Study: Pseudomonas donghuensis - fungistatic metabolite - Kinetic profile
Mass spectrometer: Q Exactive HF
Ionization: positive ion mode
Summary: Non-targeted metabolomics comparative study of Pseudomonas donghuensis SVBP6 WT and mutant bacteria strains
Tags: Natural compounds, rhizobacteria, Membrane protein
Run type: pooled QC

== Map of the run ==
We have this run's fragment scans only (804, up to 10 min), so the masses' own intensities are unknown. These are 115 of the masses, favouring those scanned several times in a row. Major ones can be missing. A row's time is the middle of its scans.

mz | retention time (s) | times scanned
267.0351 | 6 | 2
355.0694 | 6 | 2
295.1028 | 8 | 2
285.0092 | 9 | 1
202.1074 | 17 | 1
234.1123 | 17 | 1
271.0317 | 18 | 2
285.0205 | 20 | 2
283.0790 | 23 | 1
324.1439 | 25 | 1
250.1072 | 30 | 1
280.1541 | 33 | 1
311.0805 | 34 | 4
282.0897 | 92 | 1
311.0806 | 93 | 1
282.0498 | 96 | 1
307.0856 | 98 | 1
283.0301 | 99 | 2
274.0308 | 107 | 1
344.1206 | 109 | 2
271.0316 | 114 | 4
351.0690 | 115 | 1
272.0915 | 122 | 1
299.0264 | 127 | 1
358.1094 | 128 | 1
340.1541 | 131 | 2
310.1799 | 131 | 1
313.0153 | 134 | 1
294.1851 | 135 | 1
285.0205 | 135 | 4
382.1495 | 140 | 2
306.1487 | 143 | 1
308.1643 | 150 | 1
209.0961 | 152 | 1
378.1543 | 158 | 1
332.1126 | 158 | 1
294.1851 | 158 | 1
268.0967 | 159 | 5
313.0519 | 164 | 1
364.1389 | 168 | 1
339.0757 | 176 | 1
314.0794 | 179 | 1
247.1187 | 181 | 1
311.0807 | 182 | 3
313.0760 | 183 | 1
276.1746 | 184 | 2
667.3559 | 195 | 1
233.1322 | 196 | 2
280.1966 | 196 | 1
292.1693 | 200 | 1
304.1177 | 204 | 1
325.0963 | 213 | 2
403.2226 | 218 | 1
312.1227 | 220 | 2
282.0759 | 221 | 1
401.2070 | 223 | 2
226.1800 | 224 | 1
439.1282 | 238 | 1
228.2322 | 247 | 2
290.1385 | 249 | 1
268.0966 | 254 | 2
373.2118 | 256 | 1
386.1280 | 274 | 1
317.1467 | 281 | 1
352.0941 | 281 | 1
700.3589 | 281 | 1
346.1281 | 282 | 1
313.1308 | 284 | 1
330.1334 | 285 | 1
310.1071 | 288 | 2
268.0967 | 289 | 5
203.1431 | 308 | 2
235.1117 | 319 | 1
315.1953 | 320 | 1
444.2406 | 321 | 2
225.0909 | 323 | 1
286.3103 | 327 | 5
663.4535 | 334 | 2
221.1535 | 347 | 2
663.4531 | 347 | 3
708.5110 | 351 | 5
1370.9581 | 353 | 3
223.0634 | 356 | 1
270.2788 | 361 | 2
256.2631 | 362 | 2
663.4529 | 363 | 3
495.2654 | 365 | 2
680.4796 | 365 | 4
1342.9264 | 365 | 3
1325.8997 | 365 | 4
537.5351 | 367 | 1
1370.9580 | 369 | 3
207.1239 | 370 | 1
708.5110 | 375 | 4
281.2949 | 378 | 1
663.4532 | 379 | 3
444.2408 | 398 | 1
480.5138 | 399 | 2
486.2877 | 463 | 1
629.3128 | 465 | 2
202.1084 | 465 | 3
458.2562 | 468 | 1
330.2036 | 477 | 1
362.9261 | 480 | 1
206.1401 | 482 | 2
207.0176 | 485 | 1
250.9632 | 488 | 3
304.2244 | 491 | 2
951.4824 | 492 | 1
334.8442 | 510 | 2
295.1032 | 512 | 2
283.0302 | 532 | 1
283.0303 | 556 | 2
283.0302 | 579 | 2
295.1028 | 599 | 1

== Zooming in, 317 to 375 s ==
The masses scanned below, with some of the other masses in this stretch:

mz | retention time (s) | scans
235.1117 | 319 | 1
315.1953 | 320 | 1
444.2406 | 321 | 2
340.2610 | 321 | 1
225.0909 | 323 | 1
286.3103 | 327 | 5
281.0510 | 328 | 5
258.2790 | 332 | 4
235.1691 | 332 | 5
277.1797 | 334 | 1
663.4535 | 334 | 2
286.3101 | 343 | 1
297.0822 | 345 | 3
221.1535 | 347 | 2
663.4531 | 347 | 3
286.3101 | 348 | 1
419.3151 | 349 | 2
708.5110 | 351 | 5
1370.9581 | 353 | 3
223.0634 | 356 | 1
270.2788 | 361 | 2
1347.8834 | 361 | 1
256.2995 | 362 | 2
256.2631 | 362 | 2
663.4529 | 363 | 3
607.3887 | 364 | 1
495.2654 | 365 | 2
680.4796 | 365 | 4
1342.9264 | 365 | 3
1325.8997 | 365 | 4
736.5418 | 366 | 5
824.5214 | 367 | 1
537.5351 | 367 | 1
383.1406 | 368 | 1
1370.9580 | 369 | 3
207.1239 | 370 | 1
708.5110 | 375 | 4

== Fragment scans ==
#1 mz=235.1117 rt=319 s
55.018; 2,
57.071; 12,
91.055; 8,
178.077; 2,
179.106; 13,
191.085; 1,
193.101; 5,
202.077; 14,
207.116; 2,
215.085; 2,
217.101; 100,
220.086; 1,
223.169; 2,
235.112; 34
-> C17H15O+; most likely C17H14O as [M+H]+. No structure assigned. Estimated probability 0.93.
Ranked candidates for C17H14O [M+H]+: CC(=O)C1c2ccccc2C=Cc2ccccc21 (0.43); CC12CC(=O)C(c3ccccc31)c1ccccc12 (0.08); CC(=O)C12CC(c3ccccc31)c1ccccc12 (0.05); CC(=O)c1ccccc1C1C=Cc2ccccc21 (in silico) (0.03); other (0.41)
Peak assignments: 91.055 C7H7+; 193.101 C15H13+ (C2H2O lost); 202.077 C16H10+•; 217.101 C17H13+ (H2O lost); 235.112 C17H15O+ precursor

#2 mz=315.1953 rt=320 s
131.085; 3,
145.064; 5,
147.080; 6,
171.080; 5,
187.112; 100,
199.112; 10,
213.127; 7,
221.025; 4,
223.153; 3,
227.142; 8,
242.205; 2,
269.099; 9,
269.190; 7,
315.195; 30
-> Putatively 1,4a-dimethyl-9-oxo-7-propan-2-yl-3,4,10,10a-tetrahydro-2H-phenanthrene-1-carboxylic acid (C20H26O3, [M+H]+): c1cc2c(cc1C(C)C)C(=O)CC1C(C)(C(=O)O)CCCC21C. (Prenol lipids).
Peak assignments: 131.085 C10H11+; 145.064 C10H9O+; 147.080 C10H11O+; 171.080 C12H11O+; 187.112 C13H15O+; 199.112 C14H15O+; 213.127 C15H17O+; 269.190 C19H25O+ (CH2O2 lost); 315.195 C20H27O3+ precursor

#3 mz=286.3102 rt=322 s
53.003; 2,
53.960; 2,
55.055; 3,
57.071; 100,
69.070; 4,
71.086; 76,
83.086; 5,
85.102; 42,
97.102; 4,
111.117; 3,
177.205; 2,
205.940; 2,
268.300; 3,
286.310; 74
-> The ion is C18H40NO+. Estimated probability 1.00.
Peak assignments: 57.071 C4H9+; 69.070 C5H9+; 71.086 C5H11+; 83.086 C6H11+; 85.102 C6H13+; 286.310 C18H40NO+ precursor

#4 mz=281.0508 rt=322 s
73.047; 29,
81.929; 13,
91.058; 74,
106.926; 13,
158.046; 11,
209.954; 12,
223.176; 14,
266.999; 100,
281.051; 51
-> Reads as siloxane background ion. Estimated probability 0.95.

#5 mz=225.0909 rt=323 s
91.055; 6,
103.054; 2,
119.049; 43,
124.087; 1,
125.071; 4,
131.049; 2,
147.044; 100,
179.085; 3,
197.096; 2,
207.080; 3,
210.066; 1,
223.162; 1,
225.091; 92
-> [M+H]+ of C15H12O2; a weak lead is 4-Hydroxychalcone, O=C(C=Cc1ccc(O)cc1)c1ccccc1 or something close to it. Estimated probability 0.66.
Ranked candidates for C15H12O2 [M+H]+: 4-Hydroxychalcone, O=C(C=Cc1ccc(O)cc1)c1ccccc1 (0.11); 3-methyl-3-phenyl-1-benzofuran-2-one, CC1(c2ccccc2)C(=O)Oc2ccccc21 (0.04); 3-(3-hydroxyphenyl)-1-phenylprop-2-en-1-one, O=C(C=Cc1cccc(O)c1)c1ccccc1 (0.03); other (0.82)
Peak assignments: 91.055 C7H7+; 119.049 C8H7O+; 147.044 C9H7O2+ (C6H6 lost); 225.091 C15H13O2+ precursor

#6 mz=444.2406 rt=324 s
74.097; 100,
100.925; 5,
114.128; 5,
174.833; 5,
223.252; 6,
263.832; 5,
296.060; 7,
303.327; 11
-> Small ions: 114.128 C7H16N+, 74.097 C4H12N+. Ranked ion formulas (unconfirmed): C22H38NO6S+, score 0.16. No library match.

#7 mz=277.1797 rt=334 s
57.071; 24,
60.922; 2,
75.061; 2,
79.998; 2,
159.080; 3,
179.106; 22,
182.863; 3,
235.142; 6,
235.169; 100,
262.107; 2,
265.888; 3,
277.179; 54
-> [M+H]+ of C17H24O3; a weak lead is (2,6-ditert-butyl-4-formylphenyl) acetate, CC(=O)Oc1c(C(C)(C)C)cc(C=O)cc1C(C)(C)C or something close to it. Estimated probability 0.50.
Ranked candidates for C17H24O3 [M+H]+: (2,6-ditert-butyl-4-formylphenyl) acetate, CC(=O)Oc1c(C(C)(C)C)cc(C=O)cc1C(C)(C)C (0.38); (2,4-ditert-butyl-6-formylphenyl) acetate, CC(=O)Oc1c(C=O)cc(C(C)(C)C)cc1C(C)(C)C (0.05); (3,6-ditert-butyl-2-formylphenyl) acetate, CC(=O)Oc1c(C(C)(C)C)ccc(C(C)(C)C)c1C=O (0.03); CC(=O)OC=C1C=C(C(C)(C)C)C(=O)C(C(C)(C)C)=C1 (0.03); other (0.51)
Peak assignments: 57.071 C4H9+; 179.106 C11H15O2+ (C6H10O lost); 235.169 C15H23O2+ (C2H2O lost); 277.179 C17H25O3+ precursor

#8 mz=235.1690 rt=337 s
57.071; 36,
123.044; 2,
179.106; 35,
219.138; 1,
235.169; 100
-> [M+H]+ of C15H22O2, probably 3,5-Ditert-butyl-4-hydroxybenzaldehyde, CC(C)(C)c1cc(C=O)cc(C(C)(C)C)c1O. Estimated probability 0.88.
Ranked candidates for C15H22O2 [M+H]+: 3,5-Ditert-butyl-4-hydroxybenzaldehyde, CC(C)(C)c1cc(C=O)cc(C(C)(C)C)c1O (0.88); 3,5-Di-tert-butylsalicylaldehyde, CC(C)(C)c1cc(C=O)c(O)c(C(C)(C)C)c1 (0.06); other (0.06)
Peak assignments: 57.071 C4H9+; 123.044 C7H7O2+; 179.106 C11H15O2+ (C4H8 lost); 235.169 C15H23O2+ precursor

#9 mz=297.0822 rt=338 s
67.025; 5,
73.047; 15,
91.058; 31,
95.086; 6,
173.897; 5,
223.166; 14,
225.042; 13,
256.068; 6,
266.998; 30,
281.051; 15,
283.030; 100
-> Reads as iron adduct ion (FeC10H25O4S+). Estimated probability 0.68.

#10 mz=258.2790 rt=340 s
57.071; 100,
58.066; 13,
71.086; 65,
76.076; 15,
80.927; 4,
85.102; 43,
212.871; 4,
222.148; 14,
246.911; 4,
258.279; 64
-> C16H36NO+; most likely C16H35NO as [M+H]+. No structure assigned. Estimated probability 0.95.
Peak assignments: 57.071 C4H9+; 58.066 C3H8N+; 71.086 C5H11+; 76.076 C3H10NO+; 85.102 C6H13+; 258.279 C16H36NO+ precursor

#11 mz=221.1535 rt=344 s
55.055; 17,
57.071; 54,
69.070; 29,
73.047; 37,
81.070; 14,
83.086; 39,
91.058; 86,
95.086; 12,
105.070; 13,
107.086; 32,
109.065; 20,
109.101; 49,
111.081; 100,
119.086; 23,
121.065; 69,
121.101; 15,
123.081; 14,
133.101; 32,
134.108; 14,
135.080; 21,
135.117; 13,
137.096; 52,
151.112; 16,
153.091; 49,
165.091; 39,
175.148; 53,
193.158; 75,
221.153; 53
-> The ion is C14H21O2+. Estimated probability 1.00.
Peak assignments: 55.055 C4H7+; 57.071 C4H9+; 69.070 C5H9+; 81.070 C6H9+; 83.086 C6H11+; 95.086 C7H11+; 105.070 C8H9+; 107.086 C8H11+; 109.065 C7H9O+; 109.101 C8H13+; 111.081 C7H11O+; 119.086 C9H11+; 121.065 C8H9O+; 121.101 C9H13+; 123.081 C8H11O+ (C6H10O lost); 133.101 C10H13+ (C4H8O2 lost); 134.108 C10H14+•; 135.080 C9H11O+ (C5H10O lost); 135.117 C10H15+ (C4H6O2 lost); 137.096 C9H13O+ (C5H8O lost); 151.112 C10H15O+ (C4H6O lost); 153.091 C9H13O2+ (C5H8 lost); 165.091 C10H13O2+ (C4H8 lost); 175.148 C13H19+ (CH2O2 lost); 193.158 C13H21O+ (CO lost); 221.153 C14H21O2+ precursor

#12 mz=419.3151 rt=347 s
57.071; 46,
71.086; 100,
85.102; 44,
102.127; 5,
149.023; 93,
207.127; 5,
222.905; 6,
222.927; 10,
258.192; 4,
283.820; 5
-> C26H43O4+; most likely C26H42O4 as [M+H]+. No structure assigned. Estimated probability 0.97. Likely class: Benzene and substituted derivatives.
Peak assignments: 57.071 C4H9+; 71.086 C5H11+; 85.102 C6H13+; 149.023 C8H5O3+

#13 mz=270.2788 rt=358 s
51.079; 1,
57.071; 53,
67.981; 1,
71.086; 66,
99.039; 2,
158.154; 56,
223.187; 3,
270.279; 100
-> C17H36NO+; most likely C17H35NO as [M+H]+. No structure assigned. Estimated probability 0.97.
Ranked candidates for C17H35NO [M+H]+: N,N-bis(2-ethylhexyl)formamide, CCCCC(CC)CN(C=O)CC(CC)CCCC (0.28); N,N-dioctylformamide, CCCCCCCCN(C=O)CCCCCCCC (0.06); N-octylnonanamide, CCCCCCCCNC(=O)CCCCCCCC (0.04); other (0.62)
Peak assignments: 57.071 C4H9+; 71.086 C5H11+; 158.154 C9H20NO+; 270.279 C17H36NO+ precursor

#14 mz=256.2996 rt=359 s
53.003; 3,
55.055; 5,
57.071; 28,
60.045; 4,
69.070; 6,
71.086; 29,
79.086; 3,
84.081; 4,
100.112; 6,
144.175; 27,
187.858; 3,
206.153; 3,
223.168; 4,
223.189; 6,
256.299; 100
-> The ion is C17H38N+. Estimated probability 1.00. Likely class: Organonitrogen compounds.
Peak assignments: 55.055 C4H7+; 57.071 C4H9+; 69.070 C5H9+; 71.086 C5H11+; 100.112 C6H14N+; 144.175 C9H22N+; 256.299 C17H38N+ precursor

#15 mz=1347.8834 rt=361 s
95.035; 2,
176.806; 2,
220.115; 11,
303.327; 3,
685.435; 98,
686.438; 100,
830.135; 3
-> The ion is C84H126NaO8P2+. Another ion of the same compound would help confirm this. Much of the strong signal is not assigned to this ion.

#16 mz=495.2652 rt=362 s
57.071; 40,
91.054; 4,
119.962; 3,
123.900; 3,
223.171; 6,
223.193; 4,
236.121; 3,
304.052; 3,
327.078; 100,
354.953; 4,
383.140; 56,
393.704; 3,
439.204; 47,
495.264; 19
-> C30H40O4P+; most likely C30H39O4P as [M+H]+. No structure assigned. Estimated probability 0.89.
Ranked candidates for C30H39O4P [M+H]+: tris(4-tert-butylphenyl) phosphate, CC(C)(C)c1ccc(OP(=O)(Oc2ccc(C(C)(C)C)cc2)Oc2ccc(C(C)(C)C)cc2)cc1 (0.23); Tris(tert-butylphenyl) phosphate, CC(C)(C)c1ccccc1OP(=O)(Oc1ccccc1C(C)(C)C)Oc1ccccc1C(C)(C)C (0.08); other (0.69)
Peak assignments: 57.071 C4H9+; 327.078 C18H16O4P+; 383.140 C22H24O4P+; 439.204 C26H32O4P+ (C4H8 lost); 495.264 C30H40O4P+ precursor

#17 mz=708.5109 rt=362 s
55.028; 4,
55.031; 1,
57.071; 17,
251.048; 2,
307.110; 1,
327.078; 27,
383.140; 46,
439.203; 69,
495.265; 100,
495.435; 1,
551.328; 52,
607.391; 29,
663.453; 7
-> Ranked ion formulas (unconfirmed): C44H71NO4P+, score 0.16. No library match.

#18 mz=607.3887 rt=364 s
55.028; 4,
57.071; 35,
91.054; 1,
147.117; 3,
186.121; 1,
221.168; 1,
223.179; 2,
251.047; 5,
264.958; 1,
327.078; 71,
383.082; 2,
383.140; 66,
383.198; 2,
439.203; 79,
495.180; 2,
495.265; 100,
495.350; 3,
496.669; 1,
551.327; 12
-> C38H56O4P+; most likely C38H55O4P as [M+H]+. No structure assigned. Estimated probability 0.97. Likely class: Organic phosphoric acids and derivatives.
Ranked candidates for C38H55O4P [M+H]+: CC(C)(C)c1ccc(OP(=O)(Oc2ccc(C(C)(C)C)cc2C(C)(C)C)Oc2ccc(C(C)(C)C)cc2C(C)(C)C)cc1 (in silico) (0.15); (2-tert-butylphenyl) bis(2,4-ditert-butylphenyl) phosphate, CC(C)(C)c1ccc(OP(=O)(Oc2ccccc2C(C)(C)C)Oc2ccc(C(C)(C)C)cc2C(C)(C)C)c(C(C)(C)C)c1 (0.14); other (0.71)
Peak assignments: 57.071 C4H9+; 251.047 C12H12O4P+; 327.078 C18H16O4P+; 383.140 C22H24O4P+; 439.203 C26H32O4P+; 495.265 C30H40O4P+

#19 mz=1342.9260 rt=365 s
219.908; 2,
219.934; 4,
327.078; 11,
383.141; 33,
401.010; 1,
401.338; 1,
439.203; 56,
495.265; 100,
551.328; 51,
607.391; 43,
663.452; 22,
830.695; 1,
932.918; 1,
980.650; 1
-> Tentatively Tris(2,4-di-tert-butylphenyl)phosphate, CC(C)(C)c1ccc(OP(=O)(Oc2ccc(C(C)(C)C)cc2C(C)(C)C)Oc2ccc(C(C)(C)C)cc2C(C)(C)C)c(C(C)(C)C)c1 (C42H63O4P, [2M+NH4]+). Estimated probability 0.58. Likely class: Organic phosphoric acids and derivatives. Another ion of the same compound would help confirm this.
Peak assignments: 327.078 C18H16O4P+; 383.141 C22H24O4P+; 439.203 C26H32O4P+

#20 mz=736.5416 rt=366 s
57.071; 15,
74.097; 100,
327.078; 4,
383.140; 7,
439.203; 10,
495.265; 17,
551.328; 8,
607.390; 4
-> Small ions: 74.097 C4H12N+. Ranked ion formulas (unconfirmed): C48H70N3O3+, score 0.11. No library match.

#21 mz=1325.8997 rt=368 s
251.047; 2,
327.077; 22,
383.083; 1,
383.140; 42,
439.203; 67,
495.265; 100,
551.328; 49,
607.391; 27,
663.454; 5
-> Comes out with scan 19, and the two masses fit one molecule, C42H63O4P, as [2M+NH4]+ there and [2M+H]+ here. [2M+H]+ of C42H63O4P, probably Tris(2,4-di-tert-butylphenyl)phosphate, CC(C)(C)c1ccc(OP(=O)(Oc2ccc(C(C)(C)C)cc2C(C)(C)C)Oc2ccc(C(C)(C)C)cc2C(C)(C)C)c(C(C)(C)C)c1. Estimated probability 0.74. Likely class: Organic phosphoric acids and derivatives. Another ion of the same compound would help confirm this.
Peak assignments: 327.077 C18H16O4P+; 383.140 C22H24O4P+

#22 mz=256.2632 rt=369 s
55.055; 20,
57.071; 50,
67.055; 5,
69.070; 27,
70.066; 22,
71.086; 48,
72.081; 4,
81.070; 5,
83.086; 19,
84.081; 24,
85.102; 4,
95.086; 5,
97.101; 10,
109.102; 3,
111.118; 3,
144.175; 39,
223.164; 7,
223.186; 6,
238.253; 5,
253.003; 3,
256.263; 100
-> C16H34NO+; most likely C16H33NO as [M+H]+. No structure assigned. Estimated probability 0.85.
Peak assignments: 55.055 C4H7+; 57.071 C4H9+; 67.055 C5H7+; 69.070 C5H9+; 70.066 C4H8N+; 71.086 C5H11+; 72.081 C4H10N+; 81.070 C6H9+; 83.086 C6H11+; 84.081 C5H10N+; 85.102 C6H13+; 95.086 C7H11+; 97.101 C7H13+; 109.102 C8H13+; 111.118 C8H15+; 144.175 C9H22N+; 238.253 C16H32N+ (H2O lost); 256.263 C16H34NO+ precursor

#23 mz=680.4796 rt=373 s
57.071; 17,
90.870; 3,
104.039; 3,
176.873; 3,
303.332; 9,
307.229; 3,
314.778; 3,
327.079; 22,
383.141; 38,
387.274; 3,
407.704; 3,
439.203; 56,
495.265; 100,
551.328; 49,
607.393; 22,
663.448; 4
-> Elutes with scan 21, and the two masses fit one molecule, C42H63O4P, as [2M+H]+ there and [M+NH4]+ here. [M+NH4]+ of C42H63O4P, probably Tris(2,4-di-tert-butylphenyl)phosphate, CC(C)(C)c1ccc(OP(=O)(Oc2ccc(C(C)(C)C)cc2C(C)(C)C)Oc2ccc(C(C)(C)C)cc2C(C)(C)C)c(C(C)(C)C)c1. Estimated probability 0.83. Likely class: Organic phosphoric acids and derivatives.
Ranked candidates for C42H63O4P [M+NH4]+: Tris(2,4-di-tert-butylphenyl)phosphate, CC(C)(C)c1ccc(OP(=O)(Oc2ccc(C(C)(C)C)cc2C(C)(C)C)Oc2ccc(C(C)(C)C)cc2C(C)(C)C)c(C(C)(C)C)c1 (0.83); other (0.17)
Peak assignments: 57.071 C4H9+; 327.079 C18H16O4P+; 383.141 C22H24O4P+; 439.203 C26H32O4P+; 495.265 C30H40O4P+; 551.328 C34H48O4P+; 607.393 C38H56O4P+ (C4H11N lost)

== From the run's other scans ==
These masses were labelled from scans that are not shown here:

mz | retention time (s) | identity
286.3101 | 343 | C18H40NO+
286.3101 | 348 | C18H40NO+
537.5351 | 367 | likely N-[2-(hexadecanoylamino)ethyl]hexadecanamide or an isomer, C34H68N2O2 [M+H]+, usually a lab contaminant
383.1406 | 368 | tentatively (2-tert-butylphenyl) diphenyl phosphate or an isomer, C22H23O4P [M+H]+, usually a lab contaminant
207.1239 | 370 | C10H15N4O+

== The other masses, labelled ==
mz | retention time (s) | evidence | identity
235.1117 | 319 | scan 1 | probably C17H14O [M+H]+
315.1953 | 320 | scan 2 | putatively 1,4a-dimethyl-9-oxo-7-propan-2-yl-3,4,10,10a-tetrahydro-2H-phenanthrene-1-carboxylic acid, C20H26O3 [M+H]+
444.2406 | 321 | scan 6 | unlabelled
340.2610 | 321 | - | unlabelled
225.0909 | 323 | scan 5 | tentatively 4-Hydroxychalcone or an isomer, C15H12O2 [M+H]+
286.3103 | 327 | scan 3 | C18H40NO+
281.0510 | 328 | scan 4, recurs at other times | probably a siloxane background ion (perhaps background, or a peak's tail)
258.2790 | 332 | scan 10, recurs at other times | probably C16H35NO [M+H]+ (perhaps background, or a peak's tail)
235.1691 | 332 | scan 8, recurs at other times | likely 3,5-Ditert-butyl-4-hydroxybenzaldehyde, C15H22O2 [M+H]+, usually a lab contaminant (perhaps background, or a peak's tail)
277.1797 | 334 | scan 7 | tentatively (2,6-ditert-butyl-4-formylphenyl) acetate or an isomer, C17H24O3 [M+H]+, usually a lab contaminant
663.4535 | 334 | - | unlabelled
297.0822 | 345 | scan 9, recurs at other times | probably an iron adduct ion (perhaps background, or a peak's tail)
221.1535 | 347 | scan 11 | C14H21O2+
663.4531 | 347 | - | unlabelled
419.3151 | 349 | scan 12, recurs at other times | probably C26H42O4 [M+H]+ (perhaps background, or a peak's tail)
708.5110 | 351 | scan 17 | unlabelled
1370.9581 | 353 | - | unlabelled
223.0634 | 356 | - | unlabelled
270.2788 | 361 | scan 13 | probably C17H35NO [M+H]+
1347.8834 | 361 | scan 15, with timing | probably [2M+Na]+ of the molecule that gives 680.4796 (likely Tris(2,4-di-tert-butylphenyl)phosphate), usually a lab contaminant
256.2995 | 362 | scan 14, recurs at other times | C17H38N+ (perhaps background, or a peak's tail)
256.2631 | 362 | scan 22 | probably C16H33NO [M+H]+
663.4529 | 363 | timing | probably [M+H]+ of the molecule that gives 680.4796 (likely Tris(2,4-di-tert-butylphenyl)phosphate), usually a lab contaminant
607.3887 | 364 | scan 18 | probably C38H55O4P [M+H]+
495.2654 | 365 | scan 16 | probably C30H39O4P [M+H]+
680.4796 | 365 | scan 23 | likely Tris(2,4-di-tert-butylphenyl)phosphate, C42H63O4P [M+NH4]+, usually a lab contaminant
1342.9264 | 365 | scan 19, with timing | probably [2M+NH4]+ of the molecule that gives 680.4796 (likely Tris(2,4-di-tert-butylphenyl)phosphate), usually a lab contaminant
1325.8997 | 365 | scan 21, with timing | probably [2M+H]+ of the molecule that gives 680.4796 (likely Tris(2,4-di-tert-butylphenyl)phosphate), usually a lab contaminant
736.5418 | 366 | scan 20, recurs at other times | unlabelled (perhaps background, or a peak's tail)
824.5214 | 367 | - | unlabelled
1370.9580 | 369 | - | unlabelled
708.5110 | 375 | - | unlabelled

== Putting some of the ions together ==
- At 365 s, 5 masses probably come from one molecule, likely Tris(2,4-di-tert-butylphenyl)phosphate (C42H63O4P), usually a lab contaminant: 680.4796 [M+NH4]+, 663.4529 [M+H]+, 1325.8997 [2M+H]+, 1347.8834 [2M+Na]+ and 1342.9264 [2M+NH4]+.